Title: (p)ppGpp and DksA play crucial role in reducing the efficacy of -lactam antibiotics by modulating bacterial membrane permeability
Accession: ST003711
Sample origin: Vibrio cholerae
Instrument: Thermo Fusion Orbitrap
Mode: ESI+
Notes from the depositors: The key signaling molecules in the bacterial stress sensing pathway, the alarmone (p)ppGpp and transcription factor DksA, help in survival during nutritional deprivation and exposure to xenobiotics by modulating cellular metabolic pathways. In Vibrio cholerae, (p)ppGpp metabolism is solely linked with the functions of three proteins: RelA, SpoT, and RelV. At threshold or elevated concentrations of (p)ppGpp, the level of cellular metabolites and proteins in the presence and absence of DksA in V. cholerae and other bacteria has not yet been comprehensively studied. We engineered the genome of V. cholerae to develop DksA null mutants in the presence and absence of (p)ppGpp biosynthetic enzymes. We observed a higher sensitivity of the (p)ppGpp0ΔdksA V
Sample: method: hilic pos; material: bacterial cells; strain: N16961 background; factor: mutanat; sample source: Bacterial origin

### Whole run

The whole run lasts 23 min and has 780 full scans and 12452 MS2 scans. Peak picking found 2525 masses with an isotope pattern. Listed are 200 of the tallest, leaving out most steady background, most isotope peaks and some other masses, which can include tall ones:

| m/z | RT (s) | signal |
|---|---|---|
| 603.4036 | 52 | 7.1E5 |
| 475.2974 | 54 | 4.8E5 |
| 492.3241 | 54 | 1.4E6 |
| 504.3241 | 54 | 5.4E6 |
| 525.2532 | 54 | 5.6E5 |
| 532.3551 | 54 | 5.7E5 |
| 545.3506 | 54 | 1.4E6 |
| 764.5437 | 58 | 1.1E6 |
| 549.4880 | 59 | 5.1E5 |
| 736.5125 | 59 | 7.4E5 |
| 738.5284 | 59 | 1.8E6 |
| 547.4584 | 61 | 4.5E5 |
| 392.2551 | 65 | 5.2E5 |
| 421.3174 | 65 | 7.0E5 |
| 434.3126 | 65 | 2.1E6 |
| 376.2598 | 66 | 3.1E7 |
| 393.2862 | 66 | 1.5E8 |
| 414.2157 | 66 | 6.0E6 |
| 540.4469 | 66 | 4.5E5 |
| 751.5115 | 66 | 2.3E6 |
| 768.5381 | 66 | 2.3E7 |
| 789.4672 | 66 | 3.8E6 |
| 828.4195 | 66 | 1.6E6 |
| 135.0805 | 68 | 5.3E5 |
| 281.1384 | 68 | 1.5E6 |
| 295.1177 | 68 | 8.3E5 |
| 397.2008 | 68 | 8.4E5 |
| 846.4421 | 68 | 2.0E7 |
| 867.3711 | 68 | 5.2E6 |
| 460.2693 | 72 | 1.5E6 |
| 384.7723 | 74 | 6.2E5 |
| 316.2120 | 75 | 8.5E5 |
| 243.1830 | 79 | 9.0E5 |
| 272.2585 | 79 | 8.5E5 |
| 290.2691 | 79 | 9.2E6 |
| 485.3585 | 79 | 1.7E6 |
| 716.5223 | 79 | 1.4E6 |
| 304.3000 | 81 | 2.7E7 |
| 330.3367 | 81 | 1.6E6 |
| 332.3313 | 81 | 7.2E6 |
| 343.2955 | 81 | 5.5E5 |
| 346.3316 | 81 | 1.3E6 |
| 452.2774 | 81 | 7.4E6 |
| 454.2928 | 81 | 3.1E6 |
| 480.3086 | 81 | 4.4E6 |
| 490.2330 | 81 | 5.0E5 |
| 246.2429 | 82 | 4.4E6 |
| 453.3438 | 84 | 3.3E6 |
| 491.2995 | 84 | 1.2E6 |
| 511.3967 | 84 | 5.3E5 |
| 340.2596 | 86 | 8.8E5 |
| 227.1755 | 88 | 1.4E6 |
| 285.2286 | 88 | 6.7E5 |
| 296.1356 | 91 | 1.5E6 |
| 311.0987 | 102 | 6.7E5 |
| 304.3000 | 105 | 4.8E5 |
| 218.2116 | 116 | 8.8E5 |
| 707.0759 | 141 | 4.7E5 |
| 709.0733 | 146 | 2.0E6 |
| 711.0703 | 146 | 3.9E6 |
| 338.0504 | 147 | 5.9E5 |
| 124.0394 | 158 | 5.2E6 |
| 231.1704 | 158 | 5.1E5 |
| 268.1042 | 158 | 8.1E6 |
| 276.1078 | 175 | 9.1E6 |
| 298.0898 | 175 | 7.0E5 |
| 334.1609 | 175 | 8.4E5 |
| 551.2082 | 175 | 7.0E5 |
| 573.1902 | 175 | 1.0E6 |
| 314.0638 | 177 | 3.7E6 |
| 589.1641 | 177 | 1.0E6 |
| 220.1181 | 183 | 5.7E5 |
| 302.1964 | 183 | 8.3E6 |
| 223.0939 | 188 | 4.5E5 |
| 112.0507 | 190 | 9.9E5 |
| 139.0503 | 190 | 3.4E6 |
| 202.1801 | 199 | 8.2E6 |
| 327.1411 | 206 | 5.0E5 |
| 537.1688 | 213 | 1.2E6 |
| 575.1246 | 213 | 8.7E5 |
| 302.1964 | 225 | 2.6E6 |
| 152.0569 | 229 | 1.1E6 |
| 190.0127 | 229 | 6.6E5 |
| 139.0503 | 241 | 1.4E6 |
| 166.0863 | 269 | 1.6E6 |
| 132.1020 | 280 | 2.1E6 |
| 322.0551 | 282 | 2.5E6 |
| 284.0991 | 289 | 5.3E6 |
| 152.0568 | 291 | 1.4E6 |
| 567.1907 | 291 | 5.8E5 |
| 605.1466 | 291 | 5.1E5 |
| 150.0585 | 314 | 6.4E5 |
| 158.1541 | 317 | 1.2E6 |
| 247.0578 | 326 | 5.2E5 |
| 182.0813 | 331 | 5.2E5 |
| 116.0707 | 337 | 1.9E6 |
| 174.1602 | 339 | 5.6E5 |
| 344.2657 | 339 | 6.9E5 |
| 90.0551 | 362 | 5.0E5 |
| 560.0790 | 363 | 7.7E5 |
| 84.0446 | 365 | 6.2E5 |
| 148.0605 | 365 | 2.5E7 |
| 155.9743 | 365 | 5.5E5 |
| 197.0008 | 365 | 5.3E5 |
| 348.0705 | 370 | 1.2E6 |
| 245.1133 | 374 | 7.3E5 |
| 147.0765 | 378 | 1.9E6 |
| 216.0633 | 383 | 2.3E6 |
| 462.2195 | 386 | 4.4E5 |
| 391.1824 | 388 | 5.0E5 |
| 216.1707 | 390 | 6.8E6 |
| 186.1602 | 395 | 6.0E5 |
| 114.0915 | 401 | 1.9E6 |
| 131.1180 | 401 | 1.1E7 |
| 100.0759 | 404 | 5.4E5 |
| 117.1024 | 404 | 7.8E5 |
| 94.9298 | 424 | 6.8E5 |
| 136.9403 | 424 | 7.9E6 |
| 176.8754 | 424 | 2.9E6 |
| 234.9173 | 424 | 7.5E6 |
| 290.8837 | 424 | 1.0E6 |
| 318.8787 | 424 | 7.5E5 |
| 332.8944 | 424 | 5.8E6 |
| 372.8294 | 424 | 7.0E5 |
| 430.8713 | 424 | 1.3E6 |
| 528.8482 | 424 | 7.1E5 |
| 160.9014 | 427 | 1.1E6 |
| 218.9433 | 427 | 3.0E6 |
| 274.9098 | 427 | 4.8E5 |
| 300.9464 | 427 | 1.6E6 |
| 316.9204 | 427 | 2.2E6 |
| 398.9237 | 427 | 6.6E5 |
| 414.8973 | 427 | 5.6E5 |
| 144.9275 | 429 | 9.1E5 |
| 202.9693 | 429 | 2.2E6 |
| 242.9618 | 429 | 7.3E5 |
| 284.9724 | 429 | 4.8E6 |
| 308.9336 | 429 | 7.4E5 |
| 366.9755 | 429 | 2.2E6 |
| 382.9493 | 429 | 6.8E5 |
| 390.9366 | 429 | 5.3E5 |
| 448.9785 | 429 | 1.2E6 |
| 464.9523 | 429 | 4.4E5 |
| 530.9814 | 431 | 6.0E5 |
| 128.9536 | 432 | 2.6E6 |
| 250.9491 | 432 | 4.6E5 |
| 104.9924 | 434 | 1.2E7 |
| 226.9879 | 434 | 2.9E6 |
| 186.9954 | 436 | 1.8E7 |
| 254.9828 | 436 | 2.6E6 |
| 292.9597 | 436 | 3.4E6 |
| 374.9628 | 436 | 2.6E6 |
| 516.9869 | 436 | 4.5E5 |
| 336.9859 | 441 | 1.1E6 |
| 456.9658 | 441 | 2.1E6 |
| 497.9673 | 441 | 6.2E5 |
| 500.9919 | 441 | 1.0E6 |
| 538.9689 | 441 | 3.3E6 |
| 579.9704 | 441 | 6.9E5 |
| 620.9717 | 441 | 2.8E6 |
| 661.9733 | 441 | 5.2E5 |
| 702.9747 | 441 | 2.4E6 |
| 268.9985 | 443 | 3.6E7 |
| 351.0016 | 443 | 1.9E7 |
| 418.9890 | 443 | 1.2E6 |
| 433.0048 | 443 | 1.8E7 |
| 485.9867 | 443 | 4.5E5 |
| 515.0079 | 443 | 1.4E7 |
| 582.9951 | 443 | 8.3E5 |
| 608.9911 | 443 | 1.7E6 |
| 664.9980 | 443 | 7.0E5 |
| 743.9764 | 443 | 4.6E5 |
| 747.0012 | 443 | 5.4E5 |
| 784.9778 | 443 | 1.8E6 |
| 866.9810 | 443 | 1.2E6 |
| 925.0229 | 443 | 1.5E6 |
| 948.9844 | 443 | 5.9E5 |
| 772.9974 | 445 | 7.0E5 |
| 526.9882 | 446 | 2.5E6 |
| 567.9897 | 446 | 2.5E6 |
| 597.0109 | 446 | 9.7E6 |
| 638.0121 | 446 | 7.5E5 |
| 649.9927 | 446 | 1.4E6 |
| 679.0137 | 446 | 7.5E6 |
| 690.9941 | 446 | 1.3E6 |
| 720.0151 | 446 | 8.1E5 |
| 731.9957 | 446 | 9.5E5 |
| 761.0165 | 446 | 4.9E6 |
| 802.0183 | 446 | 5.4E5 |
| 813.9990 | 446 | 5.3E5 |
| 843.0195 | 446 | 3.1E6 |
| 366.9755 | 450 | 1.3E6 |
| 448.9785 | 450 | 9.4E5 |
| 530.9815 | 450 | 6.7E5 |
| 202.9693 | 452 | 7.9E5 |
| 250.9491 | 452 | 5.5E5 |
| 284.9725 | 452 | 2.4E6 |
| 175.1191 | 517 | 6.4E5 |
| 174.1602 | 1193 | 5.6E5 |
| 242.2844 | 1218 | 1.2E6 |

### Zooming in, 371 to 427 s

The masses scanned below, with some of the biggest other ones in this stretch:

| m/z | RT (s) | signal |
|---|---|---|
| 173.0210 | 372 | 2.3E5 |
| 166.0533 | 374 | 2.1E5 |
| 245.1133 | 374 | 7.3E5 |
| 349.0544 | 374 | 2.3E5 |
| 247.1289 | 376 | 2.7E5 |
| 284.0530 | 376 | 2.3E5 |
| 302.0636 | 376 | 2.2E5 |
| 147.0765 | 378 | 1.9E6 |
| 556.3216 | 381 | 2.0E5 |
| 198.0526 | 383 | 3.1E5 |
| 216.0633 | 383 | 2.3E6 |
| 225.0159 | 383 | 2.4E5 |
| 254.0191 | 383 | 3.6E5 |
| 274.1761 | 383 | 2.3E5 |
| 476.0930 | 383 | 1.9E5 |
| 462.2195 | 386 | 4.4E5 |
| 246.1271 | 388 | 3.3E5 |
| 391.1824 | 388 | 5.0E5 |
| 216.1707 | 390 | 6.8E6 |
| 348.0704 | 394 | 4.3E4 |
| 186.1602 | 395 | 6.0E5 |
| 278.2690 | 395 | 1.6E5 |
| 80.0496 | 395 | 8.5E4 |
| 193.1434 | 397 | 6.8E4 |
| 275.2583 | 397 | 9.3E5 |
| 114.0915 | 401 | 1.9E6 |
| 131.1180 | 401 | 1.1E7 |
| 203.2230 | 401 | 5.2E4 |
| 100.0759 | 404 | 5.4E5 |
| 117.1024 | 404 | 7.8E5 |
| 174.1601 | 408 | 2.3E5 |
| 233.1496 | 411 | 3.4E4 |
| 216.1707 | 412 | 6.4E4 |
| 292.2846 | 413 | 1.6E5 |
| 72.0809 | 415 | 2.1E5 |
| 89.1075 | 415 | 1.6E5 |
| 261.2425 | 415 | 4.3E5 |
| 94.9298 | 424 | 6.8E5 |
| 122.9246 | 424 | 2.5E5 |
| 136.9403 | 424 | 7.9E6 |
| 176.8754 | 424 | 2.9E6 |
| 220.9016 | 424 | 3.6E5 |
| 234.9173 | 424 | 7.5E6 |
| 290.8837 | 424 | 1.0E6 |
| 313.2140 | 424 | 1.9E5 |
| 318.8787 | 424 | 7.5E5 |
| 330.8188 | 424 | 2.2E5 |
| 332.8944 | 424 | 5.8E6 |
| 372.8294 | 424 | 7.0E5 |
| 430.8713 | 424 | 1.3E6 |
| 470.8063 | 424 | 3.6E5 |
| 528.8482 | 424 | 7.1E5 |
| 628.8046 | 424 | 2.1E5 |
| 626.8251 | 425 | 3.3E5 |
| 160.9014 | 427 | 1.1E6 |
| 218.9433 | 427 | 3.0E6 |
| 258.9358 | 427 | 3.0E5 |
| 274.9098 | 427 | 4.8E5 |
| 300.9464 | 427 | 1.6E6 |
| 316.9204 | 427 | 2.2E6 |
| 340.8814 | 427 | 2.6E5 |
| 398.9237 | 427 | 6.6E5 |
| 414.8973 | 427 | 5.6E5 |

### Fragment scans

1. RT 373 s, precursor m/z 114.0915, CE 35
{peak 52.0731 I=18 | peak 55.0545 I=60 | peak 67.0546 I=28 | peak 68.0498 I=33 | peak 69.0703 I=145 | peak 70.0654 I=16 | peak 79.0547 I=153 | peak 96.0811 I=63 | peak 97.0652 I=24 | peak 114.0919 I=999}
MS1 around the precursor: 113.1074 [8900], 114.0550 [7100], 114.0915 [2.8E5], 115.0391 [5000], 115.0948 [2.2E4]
Ion formula C6H12NO+; adduct and structure open. (p = 1.00).
Peak assignments: m/z 114.0919 C6H12NO+ (precursor) | m/z 97.0652 C6H9O+ | m/z 96.0811 C6H10N+ | m/z 79.0547 C6H7+ | m/z 70.0654 C4H8N+ | m/z 69.0703 C5H9+ | m/z 68.0498 C4H6N+ | m/z 67.0546 C5H7+ | m/z 55.0545 C4H7+

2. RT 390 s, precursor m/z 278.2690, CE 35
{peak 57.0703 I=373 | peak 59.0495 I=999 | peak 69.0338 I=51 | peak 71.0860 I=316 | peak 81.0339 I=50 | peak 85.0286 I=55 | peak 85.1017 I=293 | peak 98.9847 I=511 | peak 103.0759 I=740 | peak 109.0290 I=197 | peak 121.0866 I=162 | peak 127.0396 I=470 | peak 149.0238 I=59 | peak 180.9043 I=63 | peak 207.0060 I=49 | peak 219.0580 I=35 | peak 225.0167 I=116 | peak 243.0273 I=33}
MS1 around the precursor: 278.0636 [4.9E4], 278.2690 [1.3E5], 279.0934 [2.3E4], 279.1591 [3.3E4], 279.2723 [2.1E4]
[M+NH4]+ of C15H32O3; a weak lead is 1-[2-(2-methoxyethoxy)ethoxy]decane, CCCCCCCCCCOCCOCCOC or something close to it. (p = 0.63).
Peak assignments: m/z 121.0866 C5H13O3+ | m/z 103.0759 C5H11O2+ | m/z 85.1017 C6H13+ | m/z 71.0860 C5H11+ | m/z 69.0338 C4H5O+ | m/z 59.0495 C3H7O+ | m/z 57.0703 C4H9+

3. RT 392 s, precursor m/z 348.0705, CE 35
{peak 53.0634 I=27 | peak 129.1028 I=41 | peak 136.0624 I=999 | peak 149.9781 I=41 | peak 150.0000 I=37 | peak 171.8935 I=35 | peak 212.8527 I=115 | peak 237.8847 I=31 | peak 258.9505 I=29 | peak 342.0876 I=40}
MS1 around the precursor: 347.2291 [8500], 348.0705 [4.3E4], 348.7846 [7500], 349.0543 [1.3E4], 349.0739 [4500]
C10H15N5O7P+; most likely C10H14N5O7P as [M+H]+. No structure assigned. (p = 0.74).
Peak assignments: m/z 136.0624 C5H6N5+ | m/z 129.1028 C6H13N2O+

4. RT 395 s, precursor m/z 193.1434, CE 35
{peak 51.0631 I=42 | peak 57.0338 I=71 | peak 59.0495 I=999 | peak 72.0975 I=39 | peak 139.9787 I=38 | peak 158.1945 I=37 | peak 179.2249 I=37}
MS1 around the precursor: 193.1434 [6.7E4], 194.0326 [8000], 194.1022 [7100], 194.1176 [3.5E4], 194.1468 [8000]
Ion formula C9H21O4+; adduct and structure open. (p = 0.95).
Peak assignments: m/z 59.0495 C3H7O+ | m/z 57.0338 C3H5O+
Chance of each structure for C9H20O4 [M+H]+: 2-[2-(2-hydroxypropoxy)propoxy]propan-1-ol, CC(O)COC(C)COC(C)CO, p=0.25 | CC(CO)OCCCOCCCO (in silico), p=0.04 | 2-[2-(1-hydroxypropan-2-yloxy)propoxy]propan-1-ol, CC(CO)OCC(C)OC(C)CO, p=0.03 | not listed, p=0.68

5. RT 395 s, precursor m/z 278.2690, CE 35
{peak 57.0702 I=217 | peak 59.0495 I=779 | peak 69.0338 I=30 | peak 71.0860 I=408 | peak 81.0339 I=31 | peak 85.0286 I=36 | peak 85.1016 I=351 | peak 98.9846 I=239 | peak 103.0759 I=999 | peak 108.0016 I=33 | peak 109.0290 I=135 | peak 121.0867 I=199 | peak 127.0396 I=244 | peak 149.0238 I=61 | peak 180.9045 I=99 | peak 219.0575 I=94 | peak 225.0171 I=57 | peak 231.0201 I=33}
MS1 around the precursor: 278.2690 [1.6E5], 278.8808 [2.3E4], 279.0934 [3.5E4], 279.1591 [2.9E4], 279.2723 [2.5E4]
C15H36NO3+; most likely C15H32O3 as [M+NH4]+. No structure assigned. (p = 0.90). Class: Organooxygen compounds.
Peak assignments: m/z 121.0867 C5H13O3+ | m/z 103.0759 C5H11O2+ | m/z 85.1016 C6H13+ | m/z 71.0860 C5H11+ | m/z 59.0495 C3H7O+ | m/z 57.0702 C4H9+
Chance of each structure for C15H32O3 [M+NH4]+: 1-[2-(2-methoxyethoxy)ethoxy]decane, CCCCCCCCCCOCCOCCOC, p=0.51 | 2-(1-decoxypropan-2-yloxy)ethanol, CCCCCCCCCCOCC(C)OCCO, p=0.04 | not listed, p=0.45

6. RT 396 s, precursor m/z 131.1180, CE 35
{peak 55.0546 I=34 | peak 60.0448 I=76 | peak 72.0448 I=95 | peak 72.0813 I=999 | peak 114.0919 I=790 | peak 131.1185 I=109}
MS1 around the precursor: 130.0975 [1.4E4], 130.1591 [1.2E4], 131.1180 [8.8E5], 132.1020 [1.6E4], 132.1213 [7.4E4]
[M+H]+ of N-acetylputrescine (C6H14N2O); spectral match. CC(=O)NCCCCN. Class: Organic acids and derivatives > Carboximidic acids and derivatives.
Peak assignments: m/z 131.1185 C6H15N2O+ (precursor) | m/z 114.0919 C6H12NO+ | m/z 72.0813 C4H10N+ (piece *CCCCN) | m/z 72.0448 C3H6NO+ | m/z 60.0448 C2H6NO+ | m/z 55.0546 C4H7+

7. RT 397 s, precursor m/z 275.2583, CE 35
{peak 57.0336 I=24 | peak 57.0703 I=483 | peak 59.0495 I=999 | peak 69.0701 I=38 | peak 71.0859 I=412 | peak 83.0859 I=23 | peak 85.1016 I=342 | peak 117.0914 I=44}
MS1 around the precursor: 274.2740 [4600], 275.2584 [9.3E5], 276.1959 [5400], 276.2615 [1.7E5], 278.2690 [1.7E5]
C16H35O3+; most likely C16H34O3 as [M+H]+. No structure assigned. (p = 0.99).
Peak assignments: m/z 117.0914 C6H13O2+ | m/z 85.1016 C6H13+ | m/z 71.0859 C5H11+ | m/z 59.0495 C3H7O+ | m/z 57.0703 C4H9+
Chance of each structure for C16H34O3 [M+H]+: 1-(1-decoxypropan-2-yloxy)propan-2-ol, CCCCCCCCCCOCC(C)OCC(C)O, p=0.11 | CC(C)CCCC(C)CCOCC(C)OCC(C)O (in silico), p=0.08 | not listed, p=0.81

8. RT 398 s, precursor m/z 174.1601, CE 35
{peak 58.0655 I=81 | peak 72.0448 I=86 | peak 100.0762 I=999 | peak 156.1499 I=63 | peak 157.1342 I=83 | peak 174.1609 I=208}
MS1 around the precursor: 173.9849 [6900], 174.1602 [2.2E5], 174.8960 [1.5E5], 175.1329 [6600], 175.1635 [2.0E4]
Ion formula C8H20N3O+; adduct and structure open. (p = 1.00). Class: Carboxylic acids and derivatives.
Peak assignments: m/z 174.1609 C8H20N3O+ (precursor) | m/z 157.1342 C8H17N2O+ | m/z 156.1499 C8H18N3+ | m/z 100.0762 C5H10NO+ | m/z 72.0448 C3H6NO+ | m/z 58.0655 C3H8N+

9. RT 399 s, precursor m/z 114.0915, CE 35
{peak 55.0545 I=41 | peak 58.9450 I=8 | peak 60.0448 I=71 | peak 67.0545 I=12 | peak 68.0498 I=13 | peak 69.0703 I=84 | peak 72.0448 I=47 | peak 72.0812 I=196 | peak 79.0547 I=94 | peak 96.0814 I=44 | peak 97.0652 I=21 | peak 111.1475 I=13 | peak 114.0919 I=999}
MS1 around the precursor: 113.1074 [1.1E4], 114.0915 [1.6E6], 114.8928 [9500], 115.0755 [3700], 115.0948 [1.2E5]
Comes out with scan 6, and together they fit one molecule, C6H14N2O, as [M+H]+ there and [M+H-NH3]+ here. The ion is then C6H12NO+.
Peak assignments: m/z 114.0919 C6H12NO+ (precursor) | m/z 97.0652 C6H9O+ | m/z 96.0814 C6H10N+ | m/z 79.0547 C6H7+ | m/z 72.0812 C4H10N+ | m/z 72.0448 C3H6NO+ | m/z 69.0703 C5H9+ | m/z 68.0498 C4H6N+ | m/z 67.0545 C5H7+ | m/z 60.0448 C2H6NO+ | m/z 55.0545 C4H7+

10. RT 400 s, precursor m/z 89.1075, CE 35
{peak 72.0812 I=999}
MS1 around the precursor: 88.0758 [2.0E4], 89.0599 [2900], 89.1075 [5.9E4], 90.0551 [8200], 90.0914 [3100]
[M+H]+ of C4H12N2, probably Putrescine, NCCCCN. (p = 0.89). Class: Organonitrogen compounds. A better scan would help confirm this.
Peak assignments: m/z 72.0812 C4H10N+
Chance of each structure for C4H12N2 [M+H]+: Putrescine, NCCCCN, p=0.89 | not listed, p=0.11

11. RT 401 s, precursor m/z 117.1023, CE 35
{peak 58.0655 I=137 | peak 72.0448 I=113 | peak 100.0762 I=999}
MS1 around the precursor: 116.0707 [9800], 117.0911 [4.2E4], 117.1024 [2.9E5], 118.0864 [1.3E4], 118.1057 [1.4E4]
C5H13N2O+; most likely C5H12N2O as [M+H]+. No structure assigned. (p = 0.98). Class: Carboxylic acids and derivatives.
Peak assignments: m/z 100.0762 C5H10NO+ | m/z 72.0448 C3H6NO+ | m/z 58.0655 C3H8N+
Chance of each structure for C5H12N2O [M+H]+: N-monoacetylalkane-alpha,omega-diamine, CC(=O)NCCCN, p=0.36 | N-(3-aminopropyl)-N-methylformamide, CN(C=O)CCCN, p=0.07 | not listed, p=0.57

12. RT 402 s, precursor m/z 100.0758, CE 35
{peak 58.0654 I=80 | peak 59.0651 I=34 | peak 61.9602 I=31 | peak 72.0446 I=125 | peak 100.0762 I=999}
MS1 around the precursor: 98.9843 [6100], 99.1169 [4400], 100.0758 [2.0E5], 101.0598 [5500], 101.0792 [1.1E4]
Appears at about the same time as scan 11, and together they fit one molecule, C5H12N2O, as [M+H]+ there and [M+H-NH3]+ here. The ion is then C5H10NO+.
Peak assignments: m/z 100.0762 C5H10NO+ (precursor) | m/z 72.0446 C3H6NO+ | m/z 58.0654 C3H8N+

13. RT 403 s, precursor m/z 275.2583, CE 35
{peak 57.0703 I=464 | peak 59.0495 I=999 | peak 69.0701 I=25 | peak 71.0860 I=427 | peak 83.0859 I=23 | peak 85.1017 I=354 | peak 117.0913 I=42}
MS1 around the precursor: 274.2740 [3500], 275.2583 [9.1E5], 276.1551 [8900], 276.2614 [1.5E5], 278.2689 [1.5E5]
C16H35O3+; most likely C16H34O3 as [M+H]+. No structure assigned. (p = 0.99).
Peak assignments: m/z 117.0913 C6H13O2+ | m/z 85.1017 C6H13+ | m/z 71.0860 C5H11+ | m/z 59.0495 C3H7O+ | m/z 57.0703 C4H9+
Chance of each structure for C16H34O3 [M+H]+: 1-(1-decoxypropan-2-yloxy)propan-2-ol, CCCCCCCCCCOCC(C)OCC(C)O, p=0.11 | CC(C)CCCC(C)CCOCC(C)OCC(C)O (in silico), p=0.08 | not listed, p=0.81

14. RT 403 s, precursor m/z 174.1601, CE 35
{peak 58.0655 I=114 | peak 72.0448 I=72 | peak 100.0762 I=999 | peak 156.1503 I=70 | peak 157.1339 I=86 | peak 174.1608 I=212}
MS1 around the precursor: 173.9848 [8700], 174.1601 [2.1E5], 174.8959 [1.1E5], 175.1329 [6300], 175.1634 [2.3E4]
Ion formula C8H20N3O+; adduct and structure open. (p = 1.00). Class: Carboxylic acids and derivatives.
Peak assignments: m/z 174.1608 C8H20N3O+ (precursor) | m/z 157.1339 C8H17N2O+ | m/z 156.1503 C8H18N3+ | m/z 100.0762 C5H10NO+ | m/z 72.0448 C3H6NO+ | m/z 58.0655 C3H8N+

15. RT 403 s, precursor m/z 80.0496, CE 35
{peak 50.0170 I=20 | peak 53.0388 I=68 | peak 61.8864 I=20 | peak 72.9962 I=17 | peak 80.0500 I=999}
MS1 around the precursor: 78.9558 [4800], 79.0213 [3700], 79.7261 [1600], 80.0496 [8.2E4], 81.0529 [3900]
Ion formula C5H6N+; adduct and structure open. (p = 1.00).
Peak assignments: m/z 80.0500 C5H6N+ (precursor) | m/z 53.0388 C4H5+

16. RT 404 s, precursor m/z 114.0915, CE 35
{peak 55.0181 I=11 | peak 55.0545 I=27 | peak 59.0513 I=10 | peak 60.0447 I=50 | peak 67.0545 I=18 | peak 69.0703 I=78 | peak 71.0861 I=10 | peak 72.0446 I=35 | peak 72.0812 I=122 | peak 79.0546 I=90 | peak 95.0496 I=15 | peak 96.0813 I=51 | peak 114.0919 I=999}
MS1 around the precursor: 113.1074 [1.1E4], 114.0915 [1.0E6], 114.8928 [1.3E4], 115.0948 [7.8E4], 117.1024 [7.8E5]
Comes out with scan 6, and the two masses fit one molecule, C6H14N2O, as [M+H]+ there and [M+H-NH3]+ here. That would make the ion C6H12NO+.
Peak assignments: m/z 114.0919 C6H12NO+ (precursor) | m/z 96.0813 C6H10N+ | m/z 79.0546 C6H7+ | m/z 72.0812 C4H10N+ | m/z 72.0446 C3H6NO+ | m/z 71.0861 C5H11+ | m/z 69.0703 C5H9+ | m/z 67.0545 C5H7+ | m/z 60.0447 C2H6NO+ | m/z 55.0545 C4H7+ | m/z 55.0181 C3H3O+

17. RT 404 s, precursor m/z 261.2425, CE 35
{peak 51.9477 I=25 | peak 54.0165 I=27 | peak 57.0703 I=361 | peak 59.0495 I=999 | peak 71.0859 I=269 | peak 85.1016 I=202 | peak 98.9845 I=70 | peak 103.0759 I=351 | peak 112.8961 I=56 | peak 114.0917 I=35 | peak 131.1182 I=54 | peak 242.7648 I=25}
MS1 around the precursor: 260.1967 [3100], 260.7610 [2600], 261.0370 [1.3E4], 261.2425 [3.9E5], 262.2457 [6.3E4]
C15H33O3+; most likely C15H32O3 as [M+H]+. No structure assigned. (p = 0.97). Class: Organooxygen compounds.
Peak assignments: m/z 103.0759 C5H11O2+ | m/z 85.1016 C6H13+ | m/z 71.0859 C5H11+ | m/z 59.0495 C3H7O+ | m/z 57.0703 C4H9+
Chance of each structure for C15H32O3 [M+H]+: 1-[2-(2-methoxyethoxy)ethoxy]decane, CCCCCCCCCCOCCOCCOC, p=0.45 | not listed, p=0.55

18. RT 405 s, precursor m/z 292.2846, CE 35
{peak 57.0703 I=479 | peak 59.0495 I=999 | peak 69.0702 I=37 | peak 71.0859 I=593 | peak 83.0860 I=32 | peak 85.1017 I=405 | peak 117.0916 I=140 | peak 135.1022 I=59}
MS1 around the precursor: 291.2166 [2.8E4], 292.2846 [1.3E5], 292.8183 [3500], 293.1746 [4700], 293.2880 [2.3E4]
C16H38NO3+; most likely C16H34O3 as [M+NH4]+. No structure assigned. (p = 0.95).
Peak assignments: m/z 135.1022 C6H15O3+ | m/z 117.0916 C6H13O2+ | m/z 85.1017 C6H13+ | m/z 71.0859 C5H11+ | m/z 59.0495 C3H7O+ | m/z 57.0703 C4H9+

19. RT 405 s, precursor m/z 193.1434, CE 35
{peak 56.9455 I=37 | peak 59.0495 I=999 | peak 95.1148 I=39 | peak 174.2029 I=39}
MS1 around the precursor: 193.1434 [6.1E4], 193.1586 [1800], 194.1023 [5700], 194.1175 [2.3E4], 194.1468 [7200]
Ion formula C9H21O4+; adduct and structure open. (p = 0.91).
Peak assignments: m/z 59.0495 C3H7O+

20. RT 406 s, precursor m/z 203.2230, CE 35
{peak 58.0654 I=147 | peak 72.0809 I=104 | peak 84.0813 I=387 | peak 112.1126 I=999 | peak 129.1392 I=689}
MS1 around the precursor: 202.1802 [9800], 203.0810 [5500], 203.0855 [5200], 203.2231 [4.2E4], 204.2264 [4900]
Neutral formula C10H26N4 ([M+H]+); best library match Spermine, SMILES NCCCNCCCCNCCCN. Compound class: Organic nitrogen compounds > Organonitrogen compounds.
Peak assignments: m/z 129.1392 C7H17N2+ (piece *CCCCNCCCN) | m/z 84.0813 C5H10N+ | m/z 72.0809 C4H10N+ | m/z 58.0654 C3H8N+

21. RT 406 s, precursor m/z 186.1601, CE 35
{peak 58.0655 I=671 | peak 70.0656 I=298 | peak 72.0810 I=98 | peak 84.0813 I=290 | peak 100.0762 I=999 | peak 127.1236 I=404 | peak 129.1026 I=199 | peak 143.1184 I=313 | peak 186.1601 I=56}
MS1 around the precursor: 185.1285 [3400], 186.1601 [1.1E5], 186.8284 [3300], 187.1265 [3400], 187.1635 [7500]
C9H20N3O+; most likely C9H19N3O as [M+H]+. No structure assigned. (p = 0.77).
Peak assignments: m/z 186.1601 C9H20N3O+ (precursor) | m/z 143.1184 C7H15N2O+ | m/z 129.1026 C6H13N2O+ | m/z 127.1236 C7H15N2+ | m/z 100.0762 C5H10NO+ | m/z 84.0813 C5H10N+ | m/z 72.0810 C4H10N+ | m/z 70.0656 C4H8N+ | m/z 58.0655 C3H8N+

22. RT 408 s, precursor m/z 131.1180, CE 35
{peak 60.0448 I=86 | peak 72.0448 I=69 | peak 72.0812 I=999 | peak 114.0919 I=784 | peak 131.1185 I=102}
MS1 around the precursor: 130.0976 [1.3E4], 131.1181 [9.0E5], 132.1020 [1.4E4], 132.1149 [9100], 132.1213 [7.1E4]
Putatively N-acetylputrescine (C6H14N2O, [M+H]+): CC(=O)NCCCCN. Compound class: Carboximidic acids and derivatives.
Peak assignments: m/z 131.1185 C6H15N2O+ (precursor) | m/z 114.0919 C6H12NO+ | m/z 72.0812 C4H10N+ (piece *CCCCN) | m/z 72.0448 C3H6NO+ | m/z 60.0448 C2H6NO+

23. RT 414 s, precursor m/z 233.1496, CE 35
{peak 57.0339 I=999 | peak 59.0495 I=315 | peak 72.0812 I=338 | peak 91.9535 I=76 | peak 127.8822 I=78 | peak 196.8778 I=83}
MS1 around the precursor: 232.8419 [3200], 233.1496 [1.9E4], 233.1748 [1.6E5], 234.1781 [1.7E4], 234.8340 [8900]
Ion formula C10H21N2O4+; adduct and structure open. (p = 0.98).
Peak assignments: m/z 72.0812 C4H10N+ | m/z 59.0495 C3H7O+ | m/z 57.0339 C3H5O+

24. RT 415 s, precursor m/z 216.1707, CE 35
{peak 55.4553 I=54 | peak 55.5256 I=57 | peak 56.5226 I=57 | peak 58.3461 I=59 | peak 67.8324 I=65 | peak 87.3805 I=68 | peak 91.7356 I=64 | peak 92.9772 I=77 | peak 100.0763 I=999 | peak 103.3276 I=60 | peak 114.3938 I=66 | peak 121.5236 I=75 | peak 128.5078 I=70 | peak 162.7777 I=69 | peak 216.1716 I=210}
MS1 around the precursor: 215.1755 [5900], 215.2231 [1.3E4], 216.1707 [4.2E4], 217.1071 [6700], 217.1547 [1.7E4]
Ion formula C10H22N3O2+; adduct and structure open. A better scan would help confirm this. (p = 0.98).
Peak assignments: m/z 216.1716 C10H22N3O2+ (precursor) | m/z 100.0763 C5H10NO+

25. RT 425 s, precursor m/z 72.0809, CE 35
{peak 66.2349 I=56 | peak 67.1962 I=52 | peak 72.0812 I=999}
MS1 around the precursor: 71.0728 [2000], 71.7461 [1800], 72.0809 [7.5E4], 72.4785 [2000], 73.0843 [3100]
This mass peaks at the same time as that of scan 10, and together they fit one molecule, C4H12N2, as [M+H]+ there and [M+H-NH3]+ here. The ion is then C4H10N+.

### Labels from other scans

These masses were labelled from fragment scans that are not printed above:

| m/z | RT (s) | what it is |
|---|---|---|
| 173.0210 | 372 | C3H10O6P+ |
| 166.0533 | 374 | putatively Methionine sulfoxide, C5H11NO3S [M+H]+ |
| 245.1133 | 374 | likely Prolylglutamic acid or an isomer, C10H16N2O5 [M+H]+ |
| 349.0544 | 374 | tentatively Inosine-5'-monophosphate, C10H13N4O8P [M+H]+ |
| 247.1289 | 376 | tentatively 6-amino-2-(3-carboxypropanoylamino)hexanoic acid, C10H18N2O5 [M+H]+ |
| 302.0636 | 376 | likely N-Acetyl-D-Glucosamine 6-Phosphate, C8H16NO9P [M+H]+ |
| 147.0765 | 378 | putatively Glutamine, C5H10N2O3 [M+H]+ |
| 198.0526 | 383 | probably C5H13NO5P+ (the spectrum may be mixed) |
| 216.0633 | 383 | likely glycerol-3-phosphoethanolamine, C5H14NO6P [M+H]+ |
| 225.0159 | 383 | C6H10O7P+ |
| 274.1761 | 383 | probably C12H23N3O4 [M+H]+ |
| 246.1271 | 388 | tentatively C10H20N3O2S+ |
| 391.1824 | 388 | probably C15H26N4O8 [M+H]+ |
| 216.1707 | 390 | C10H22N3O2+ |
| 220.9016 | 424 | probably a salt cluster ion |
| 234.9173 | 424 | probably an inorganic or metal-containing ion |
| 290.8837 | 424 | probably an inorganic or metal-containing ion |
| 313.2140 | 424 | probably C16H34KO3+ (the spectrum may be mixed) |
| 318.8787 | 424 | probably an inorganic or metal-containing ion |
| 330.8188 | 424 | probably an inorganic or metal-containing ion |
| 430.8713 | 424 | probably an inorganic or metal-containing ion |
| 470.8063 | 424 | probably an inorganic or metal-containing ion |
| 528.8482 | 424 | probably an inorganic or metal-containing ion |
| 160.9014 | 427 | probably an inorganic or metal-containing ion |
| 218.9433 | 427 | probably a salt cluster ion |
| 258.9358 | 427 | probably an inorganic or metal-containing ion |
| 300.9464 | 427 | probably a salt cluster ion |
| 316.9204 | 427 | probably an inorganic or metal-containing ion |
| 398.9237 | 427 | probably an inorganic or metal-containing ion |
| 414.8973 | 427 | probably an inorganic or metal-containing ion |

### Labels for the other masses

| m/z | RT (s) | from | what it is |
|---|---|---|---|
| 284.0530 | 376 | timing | probably [M+H-H2O]+ of the molecule that gives 302.0636 (likely N-Acetyl-D-Glucosamine 6-Phosphate) |
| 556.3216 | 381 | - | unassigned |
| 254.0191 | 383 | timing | probably [M+K]+ of the molecule that gives 216.0633 (likely glycerol-3-phosphoethanolamine) |
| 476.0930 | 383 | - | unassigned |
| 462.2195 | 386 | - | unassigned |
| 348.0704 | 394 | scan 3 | probably C10H14N5O7P [M+H]+ |
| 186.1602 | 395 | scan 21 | probably C9H19N3O [M+H]+ |
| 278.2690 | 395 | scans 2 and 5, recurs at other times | tentatively 1-[2-(2-methoxyethoxy)ethoxy]decane or an isomer, C15H32O3 [M+NH4]+, usually a lab contaminant (perhaps background, or a peak's tail) |
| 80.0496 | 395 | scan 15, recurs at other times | C5H6N+ (perhaps background, or a peak's tail) |
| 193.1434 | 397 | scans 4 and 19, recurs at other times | C9H21O4+ (perhaps background, or a peak's tail) |
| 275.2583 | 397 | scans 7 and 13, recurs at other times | probably C16H34O3 [M+H]+ (perhaps background, or a peak's tail) |
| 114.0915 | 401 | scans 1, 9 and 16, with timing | probably [M+H-NH3]+ of the molecule that gives 131.1180 (putatively N-acetylputrescine) |
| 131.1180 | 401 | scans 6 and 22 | putatively N-acetylputrescine, C6H14N2O [M+H]+ |
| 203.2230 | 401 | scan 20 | putatively Spermine, C10H26N4 [M+H]+ |
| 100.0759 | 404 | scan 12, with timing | probably [M+H-NH3]+ of the molecule that gives 117.1024 (C5H12N2O) |
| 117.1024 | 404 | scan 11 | probably C5H12N2O [M+H]+ |
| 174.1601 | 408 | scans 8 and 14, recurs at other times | C8H20N3O+ (perhaps background, or a peak's tail) |
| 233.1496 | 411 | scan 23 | C10H21N2O4+ |
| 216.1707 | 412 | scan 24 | probably C10H22N3O2+ |
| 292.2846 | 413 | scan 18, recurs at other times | probably C16H34O3 [M+NH4]+ (perhaps background, or a peak's tail) |
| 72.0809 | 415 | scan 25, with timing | probably [M+H-NH3]+ of the molecule that gives 89.1075 (likely Putrescine) |
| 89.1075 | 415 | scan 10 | likely Putrescine, C4H12N2 [M+H]+ |
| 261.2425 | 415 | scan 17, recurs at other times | probably C15H32O3 [M+H]+ (perhaps background, or a peak's tail) |
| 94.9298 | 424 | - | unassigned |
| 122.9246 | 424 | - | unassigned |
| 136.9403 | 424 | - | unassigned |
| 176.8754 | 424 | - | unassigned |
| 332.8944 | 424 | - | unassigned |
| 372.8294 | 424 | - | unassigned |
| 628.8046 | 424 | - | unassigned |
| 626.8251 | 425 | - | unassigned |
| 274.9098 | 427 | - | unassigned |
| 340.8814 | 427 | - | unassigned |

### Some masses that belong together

- At 376 s, 2 masses probably come from one molecule, likely N-Acetyl-D-Glucosamine 6-Phosphate (C8H16NO9P): 302.0636 [M+H]+ and 284.0530 [M+H-H2O]+.
- At 383 s, 2 masses probably come from one molecule, likely glycerol-3-phosphoethanolamine (C5H14NO6P): 216.0633 [M+H]+ and 254.0191 [M+K]+.
- At 401 s, 2 masses probably come from one molecule, putatively N-acetylputrescine (C6H14N2O): 131.1180 [M+H]+ and 114.0915 [M+H-NH3]+.
- At 404 s, 2 masses probably come from one molecule, C5H12N2O: 117.1024 [M+H]+ and 100.0759 [M+H-NH3]+.
- At 415 s, 2 masses probably come from one molecule, likely Putrescine (C4H12N2): 89.1075 [M+H]+ and 72.0809 [M+H-NH3]+.